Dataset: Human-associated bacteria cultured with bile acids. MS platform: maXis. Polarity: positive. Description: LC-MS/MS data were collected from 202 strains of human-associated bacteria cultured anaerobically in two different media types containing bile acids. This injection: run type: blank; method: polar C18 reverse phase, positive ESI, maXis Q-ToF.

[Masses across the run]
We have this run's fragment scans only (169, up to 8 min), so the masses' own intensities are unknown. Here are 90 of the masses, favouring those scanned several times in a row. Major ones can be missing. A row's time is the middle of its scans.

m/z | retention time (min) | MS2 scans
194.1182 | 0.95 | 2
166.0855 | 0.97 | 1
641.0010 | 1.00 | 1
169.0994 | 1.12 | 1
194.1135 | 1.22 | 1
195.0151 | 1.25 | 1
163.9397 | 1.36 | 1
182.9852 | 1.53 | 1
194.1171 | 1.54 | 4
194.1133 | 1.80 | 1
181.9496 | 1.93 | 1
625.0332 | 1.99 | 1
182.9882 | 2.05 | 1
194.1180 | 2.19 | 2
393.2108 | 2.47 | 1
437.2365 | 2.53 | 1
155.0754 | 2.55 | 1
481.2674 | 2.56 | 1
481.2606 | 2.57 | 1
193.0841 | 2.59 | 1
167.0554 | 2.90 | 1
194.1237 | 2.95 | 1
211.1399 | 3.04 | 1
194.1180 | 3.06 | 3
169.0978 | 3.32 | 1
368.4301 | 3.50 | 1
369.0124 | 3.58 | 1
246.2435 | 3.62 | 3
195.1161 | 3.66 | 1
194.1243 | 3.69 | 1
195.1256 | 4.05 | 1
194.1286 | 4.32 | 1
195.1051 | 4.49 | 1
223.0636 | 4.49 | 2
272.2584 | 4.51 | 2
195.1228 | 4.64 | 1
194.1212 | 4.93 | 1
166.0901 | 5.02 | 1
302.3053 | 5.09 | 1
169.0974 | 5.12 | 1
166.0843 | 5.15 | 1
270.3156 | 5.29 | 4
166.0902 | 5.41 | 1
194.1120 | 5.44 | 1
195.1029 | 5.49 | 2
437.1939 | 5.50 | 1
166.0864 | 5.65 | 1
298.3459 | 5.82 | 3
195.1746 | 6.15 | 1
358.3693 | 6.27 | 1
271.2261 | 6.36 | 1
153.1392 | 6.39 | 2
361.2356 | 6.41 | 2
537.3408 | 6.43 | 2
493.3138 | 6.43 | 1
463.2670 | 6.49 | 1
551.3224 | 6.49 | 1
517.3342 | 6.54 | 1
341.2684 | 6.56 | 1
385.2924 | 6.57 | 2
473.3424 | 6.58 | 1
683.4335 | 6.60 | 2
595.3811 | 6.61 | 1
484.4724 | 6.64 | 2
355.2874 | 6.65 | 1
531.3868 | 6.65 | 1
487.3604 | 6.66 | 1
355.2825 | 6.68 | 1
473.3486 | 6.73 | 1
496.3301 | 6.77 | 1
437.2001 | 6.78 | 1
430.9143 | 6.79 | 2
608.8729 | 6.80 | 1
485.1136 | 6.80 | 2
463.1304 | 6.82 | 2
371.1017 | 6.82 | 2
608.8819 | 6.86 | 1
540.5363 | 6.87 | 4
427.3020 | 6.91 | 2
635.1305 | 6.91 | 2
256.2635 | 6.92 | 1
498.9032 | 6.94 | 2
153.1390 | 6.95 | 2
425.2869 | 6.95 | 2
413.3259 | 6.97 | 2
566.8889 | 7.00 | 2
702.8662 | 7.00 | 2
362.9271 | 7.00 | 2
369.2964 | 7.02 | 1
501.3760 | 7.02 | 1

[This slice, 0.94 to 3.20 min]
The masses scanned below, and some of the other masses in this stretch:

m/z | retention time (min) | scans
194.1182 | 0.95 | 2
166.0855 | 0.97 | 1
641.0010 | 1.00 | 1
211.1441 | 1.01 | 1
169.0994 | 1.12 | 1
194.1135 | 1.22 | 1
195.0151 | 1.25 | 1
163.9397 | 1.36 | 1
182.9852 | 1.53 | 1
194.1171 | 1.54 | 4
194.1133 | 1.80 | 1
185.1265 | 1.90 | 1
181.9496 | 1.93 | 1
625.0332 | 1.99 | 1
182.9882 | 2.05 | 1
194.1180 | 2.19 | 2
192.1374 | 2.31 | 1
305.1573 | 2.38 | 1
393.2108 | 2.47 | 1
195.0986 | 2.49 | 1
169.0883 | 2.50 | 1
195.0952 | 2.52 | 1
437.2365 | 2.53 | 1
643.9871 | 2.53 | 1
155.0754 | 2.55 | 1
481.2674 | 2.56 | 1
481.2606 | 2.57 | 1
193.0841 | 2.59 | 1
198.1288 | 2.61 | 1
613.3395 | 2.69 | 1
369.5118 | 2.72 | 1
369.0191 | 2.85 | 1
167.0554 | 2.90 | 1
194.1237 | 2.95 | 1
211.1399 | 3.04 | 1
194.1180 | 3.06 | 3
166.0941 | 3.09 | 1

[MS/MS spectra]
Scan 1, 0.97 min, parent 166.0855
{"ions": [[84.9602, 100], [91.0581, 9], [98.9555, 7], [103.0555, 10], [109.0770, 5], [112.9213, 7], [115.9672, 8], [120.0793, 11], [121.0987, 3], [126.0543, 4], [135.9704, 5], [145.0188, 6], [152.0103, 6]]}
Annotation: Ion formula probably C9H12NO2+. This scan alone may not settle the call. Some main peaks are unassigned, so the spectrum may be mixed.

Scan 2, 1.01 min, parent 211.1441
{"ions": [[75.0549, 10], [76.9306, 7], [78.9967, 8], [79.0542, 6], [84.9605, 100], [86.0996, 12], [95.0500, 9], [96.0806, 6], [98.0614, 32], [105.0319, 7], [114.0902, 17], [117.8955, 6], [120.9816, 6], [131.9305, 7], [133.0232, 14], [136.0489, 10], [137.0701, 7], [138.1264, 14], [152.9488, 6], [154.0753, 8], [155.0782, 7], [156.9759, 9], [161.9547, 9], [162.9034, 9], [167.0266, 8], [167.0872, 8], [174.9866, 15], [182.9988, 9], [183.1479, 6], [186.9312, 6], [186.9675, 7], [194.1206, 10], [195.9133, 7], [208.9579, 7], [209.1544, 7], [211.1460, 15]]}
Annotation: Ion formula probably C11H19N2O2+. Some main peaks are unassigned, so the spectrum may be mixed.

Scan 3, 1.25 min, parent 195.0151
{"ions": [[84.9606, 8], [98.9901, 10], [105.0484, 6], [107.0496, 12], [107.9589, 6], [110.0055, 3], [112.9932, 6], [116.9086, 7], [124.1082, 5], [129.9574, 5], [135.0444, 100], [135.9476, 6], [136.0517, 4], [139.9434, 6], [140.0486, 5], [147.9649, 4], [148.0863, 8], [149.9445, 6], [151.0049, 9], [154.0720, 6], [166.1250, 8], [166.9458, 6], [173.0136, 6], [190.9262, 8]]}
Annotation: No annotation.

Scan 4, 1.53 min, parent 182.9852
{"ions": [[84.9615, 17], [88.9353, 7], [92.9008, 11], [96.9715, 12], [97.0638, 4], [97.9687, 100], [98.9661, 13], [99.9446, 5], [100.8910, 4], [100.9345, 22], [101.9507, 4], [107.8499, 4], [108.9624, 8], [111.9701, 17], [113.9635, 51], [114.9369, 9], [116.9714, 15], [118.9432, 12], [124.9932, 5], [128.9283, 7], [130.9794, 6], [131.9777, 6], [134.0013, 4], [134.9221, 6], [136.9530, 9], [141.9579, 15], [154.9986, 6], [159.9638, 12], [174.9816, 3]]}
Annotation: Reads as inorganic or metal-containing ion. Confidence 0.80.

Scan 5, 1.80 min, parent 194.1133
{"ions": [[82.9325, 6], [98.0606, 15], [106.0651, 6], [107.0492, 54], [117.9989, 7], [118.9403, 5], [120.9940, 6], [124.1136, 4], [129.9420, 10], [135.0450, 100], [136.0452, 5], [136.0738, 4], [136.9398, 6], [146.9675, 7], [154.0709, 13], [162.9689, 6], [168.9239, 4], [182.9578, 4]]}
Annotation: Unknown.

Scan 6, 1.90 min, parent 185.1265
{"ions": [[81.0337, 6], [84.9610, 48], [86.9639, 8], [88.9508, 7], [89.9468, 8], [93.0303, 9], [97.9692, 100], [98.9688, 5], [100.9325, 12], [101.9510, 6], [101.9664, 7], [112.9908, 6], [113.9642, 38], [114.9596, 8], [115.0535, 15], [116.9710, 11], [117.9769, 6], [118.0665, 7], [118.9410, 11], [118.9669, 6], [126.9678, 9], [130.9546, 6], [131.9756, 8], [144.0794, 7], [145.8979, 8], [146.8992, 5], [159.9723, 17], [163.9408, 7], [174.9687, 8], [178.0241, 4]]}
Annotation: Unknown.

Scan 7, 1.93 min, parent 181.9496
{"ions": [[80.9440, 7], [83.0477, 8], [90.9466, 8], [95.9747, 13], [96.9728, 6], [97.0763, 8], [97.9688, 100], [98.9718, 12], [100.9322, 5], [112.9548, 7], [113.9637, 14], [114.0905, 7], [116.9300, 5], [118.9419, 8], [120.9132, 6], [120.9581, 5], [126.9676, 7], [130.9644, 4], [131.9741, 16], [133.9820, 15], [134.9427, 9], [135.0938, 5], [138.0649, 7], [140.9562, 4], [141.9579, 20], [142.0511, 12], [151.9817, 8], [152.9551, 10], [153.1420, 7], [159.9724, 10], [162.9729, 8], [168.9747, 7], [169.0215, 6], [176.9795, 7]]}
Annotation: Reads as inorganic or metal-containing ion. Confidence 0.65.

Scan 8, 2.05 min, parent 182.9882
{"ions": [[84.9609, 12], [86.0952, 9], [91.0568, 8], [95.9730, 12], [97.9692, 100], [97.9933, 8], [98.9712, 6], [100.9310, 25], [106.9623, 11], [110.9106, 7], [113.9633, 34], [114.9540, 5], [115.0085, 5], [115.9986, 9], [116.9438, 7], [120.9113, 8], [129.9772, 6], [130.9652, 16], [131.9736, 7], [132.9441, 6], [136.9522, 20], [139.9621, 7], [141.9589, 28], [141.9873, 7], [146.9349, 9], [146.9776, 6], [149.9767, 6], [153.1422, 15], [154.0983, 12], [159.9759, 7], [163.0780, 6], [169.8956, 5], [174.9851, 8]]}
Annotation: Reads as inorganic or metal-containing ion. Confidence 0.65.

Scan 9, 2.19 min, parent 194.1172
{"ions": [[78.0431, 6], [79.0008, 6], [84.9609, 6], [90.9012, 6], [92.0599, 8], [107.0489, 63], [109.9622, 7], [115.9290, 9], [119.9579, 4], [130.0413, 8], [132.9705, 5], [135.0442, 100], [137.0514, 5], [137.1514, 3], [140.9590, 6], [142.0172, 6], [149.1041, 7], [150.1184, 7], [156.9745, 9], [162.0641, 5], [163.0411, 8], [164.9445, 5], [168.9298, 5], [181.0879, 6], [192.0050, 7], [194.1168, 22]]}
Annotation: Ion formula C11H16NO2+; adduct and structure open. This scan alone may not settle the call. Confidence 0.97.
Peak formulas, by exact mass:
- 194.1168 = precursor
- 135.0442 = C8H7O2+ (loss of C3H9N)
- 107.0489 = C7H7O+ (loss of C4H9NO)

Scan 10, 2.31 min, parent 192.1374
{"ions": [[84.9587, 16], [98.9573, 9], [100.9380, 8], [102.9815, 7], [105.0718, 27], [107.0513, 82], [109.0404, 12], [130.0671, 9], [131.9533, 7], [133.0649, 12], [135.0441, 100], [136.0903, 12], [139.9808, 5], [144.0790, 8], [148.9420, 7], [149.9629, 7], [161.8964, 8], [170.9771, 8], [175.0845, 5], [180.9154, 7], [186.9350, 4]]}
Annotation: Ion formula C12H18NO+; adduct and structure open. This scan alone may not settle the call. Some main peaks are unassigned, so the spectrum may be mixed.

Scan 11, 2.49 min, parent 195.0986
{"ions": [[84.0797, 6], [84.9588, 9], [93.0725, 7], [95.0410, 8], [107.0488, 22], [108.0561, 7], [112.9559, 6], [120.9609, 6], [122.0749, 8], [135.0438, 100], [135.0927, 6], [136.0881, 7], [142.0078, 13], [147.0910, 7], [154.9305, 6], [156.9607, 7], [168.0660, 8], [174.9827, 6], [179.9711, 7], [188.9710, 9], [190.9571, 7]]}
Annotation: Small ions: 147.0910 C9H11N2+.

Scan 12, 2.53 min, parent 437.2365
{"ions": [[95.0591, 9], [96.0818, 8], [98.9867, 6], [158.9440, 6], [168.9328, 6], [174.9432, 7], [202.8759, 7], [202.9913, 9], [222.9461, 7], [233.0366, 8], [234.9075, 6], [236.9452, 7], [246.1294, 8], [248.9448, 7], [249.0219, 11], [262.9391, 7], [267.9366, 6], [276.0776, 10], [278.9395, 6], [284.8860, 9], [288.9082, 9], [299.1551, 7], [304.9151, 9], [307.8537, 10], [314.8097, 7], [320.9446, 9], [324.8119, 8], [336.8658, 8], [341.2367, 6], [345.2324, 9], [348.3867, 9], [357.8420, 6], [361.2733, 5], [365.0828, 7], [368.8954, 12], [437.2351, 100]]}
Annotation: Ion formula C19H34N4NaO6+; adduct and structure open. This ion alone may not settle the call.

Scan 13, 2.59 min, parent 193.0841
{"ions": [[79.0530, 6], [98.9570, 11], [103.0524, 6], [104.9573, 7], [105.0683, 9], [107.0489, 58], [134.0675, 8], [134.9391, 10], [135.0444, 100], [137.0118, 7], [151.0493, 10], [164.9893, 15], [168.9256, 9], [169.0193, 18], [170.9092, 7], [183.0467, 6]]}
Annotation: Ion formula probably C9H14NaO3+. This scan alone may not settle the call.

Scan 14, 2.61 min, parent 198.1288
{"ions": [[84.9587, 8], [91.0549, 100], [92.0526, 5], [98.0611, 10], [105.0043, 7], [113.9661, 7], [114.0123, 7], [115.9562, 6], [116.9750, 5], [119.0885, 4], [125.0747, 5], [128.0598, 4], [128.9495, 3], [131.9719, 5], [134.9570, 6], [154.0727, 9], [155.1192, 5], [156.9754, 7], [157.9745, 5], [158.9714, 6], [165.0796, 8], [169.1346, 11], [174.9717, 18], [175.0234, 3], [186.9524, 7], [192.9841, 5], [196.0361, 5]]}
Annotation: Ion formula C14H16N+; adduct and structure open. This scan alone may not settle the call. Confidence 0.93.
Peak formulas, by exact mass:
- 91.0549 = C7H7+

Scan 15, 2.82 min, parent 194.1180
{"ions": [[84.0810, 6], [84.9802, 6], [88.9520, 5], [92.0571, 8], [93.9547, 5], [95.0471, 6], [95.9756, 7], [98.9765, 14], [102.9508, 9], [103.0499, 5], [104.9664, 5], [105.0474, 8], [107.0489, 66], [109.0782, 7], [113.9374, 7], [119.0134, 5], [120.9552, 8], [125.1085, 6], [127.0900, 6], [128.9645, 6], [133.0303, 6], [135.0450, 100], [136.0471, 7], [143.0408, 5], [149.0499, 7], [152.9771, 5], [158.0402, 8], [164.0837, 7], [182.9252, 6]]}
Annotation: Ion formula C11H16NO2+; adduct and structure open.

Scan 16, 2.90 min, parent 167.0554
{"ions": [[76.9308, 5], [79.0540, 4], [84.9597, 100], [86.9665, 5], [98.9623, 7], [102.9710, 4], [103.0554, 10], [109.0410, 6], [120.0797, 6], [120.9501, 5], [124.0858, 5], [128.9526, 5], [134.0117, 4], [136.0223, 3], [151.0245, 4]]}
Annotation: Ion formula probably C5H11O6+. This scan alone may not settle the call. Some main peaks are unassigned, so the spectrum may be mixed.

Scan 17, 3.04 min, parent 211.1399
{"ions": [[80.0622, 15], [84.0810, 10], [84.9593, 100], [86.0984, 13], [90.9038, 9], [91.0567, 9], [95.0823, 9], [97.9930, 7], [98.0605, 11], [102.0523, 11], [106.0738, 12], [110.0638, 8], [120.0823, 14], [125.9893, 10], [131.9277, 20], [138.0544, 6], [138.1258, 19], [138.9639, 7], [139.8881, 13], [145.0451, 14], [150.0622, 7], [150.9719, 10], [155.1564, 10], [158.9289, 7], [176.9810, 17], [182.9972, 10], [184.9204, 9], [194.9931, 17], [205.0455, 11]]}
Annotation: Not annotated.

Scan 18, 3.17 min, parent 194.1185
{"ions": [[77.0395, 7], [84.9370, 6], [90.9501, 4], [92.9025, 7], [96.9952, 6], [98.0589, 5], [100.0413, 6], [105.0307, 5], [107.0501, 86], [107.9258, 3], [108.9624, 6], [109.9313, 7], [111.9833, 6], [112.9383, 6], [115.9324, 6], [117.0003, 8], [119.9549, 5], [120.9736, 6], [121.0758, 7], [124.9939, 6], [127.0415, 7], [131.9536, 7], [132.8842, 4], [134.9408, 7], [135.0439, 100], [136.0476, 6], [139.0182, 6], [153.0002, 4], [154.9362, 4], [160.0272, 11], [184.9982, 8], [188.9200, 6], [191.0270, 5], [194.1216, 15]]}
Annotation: Ion formula probably C11H16NO2+. Confidence 0.80.
Peak formulas, by exact mass:
- 135.0439 = C8H7O2+ (loss of C3H9N)
- 107.0501 = C7H7O+ (loss of C4H9NO)
- 77.0395 = C6H5+

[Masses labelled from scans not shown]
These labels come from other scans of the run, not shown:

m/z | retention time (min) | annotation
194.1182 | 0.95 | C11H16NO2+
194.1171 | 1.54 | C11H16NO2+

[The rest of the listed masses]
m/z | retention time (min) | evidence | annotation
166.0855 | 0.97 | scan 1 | tentatively C9H12NO2+ (the spectrum may be mixed)
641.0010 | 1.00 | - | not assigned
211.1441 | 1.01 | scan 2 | tentatively C11H19N2O2+ (the spectrum may be mixed)
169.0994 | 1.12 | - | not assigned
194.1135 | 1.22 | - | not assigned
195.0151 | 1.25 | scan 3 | not assigned
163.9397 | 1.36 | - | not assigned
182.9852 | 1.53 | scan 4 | probably an inorganic or metal-containing ion
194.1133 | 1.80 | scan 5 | not assigned
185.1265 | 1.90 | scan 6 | not assigned
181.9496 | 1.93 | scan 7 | probably an inorganic or metal-containing ion
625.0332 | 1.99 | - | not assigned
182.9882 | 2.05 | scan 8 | probably an inorganic or metal-containing ion
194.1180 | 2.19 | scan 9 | probably C11H16NO2+
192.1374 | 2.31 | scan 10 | probably C12H18NO+ (the spectrum may be mixed)
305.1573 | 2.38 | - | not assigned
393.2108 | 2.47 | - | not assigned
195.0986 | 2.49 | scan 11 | not assigned
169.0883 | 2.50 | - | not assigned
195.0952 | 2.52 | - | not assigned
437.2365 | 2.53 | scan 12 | probably C19H34N4NaO6+
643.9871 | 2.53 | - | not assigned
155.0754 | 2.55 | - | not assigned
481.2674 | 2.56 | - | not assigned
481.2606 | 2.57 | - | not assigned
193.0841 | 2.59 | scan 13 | tentatively C9H14NaO3+
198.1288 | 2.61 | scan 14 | probably C14H16N+
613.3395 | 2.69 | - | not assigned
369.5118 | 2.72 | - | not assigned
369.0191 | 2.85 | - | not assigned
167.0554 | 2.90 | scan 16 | tentatively C5H11O6+ (the spectrum may be mixed)
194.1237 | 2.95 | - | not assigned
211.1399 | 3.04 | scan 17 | not assigned
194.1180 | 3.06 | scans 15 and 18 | probably C11H16NO2+
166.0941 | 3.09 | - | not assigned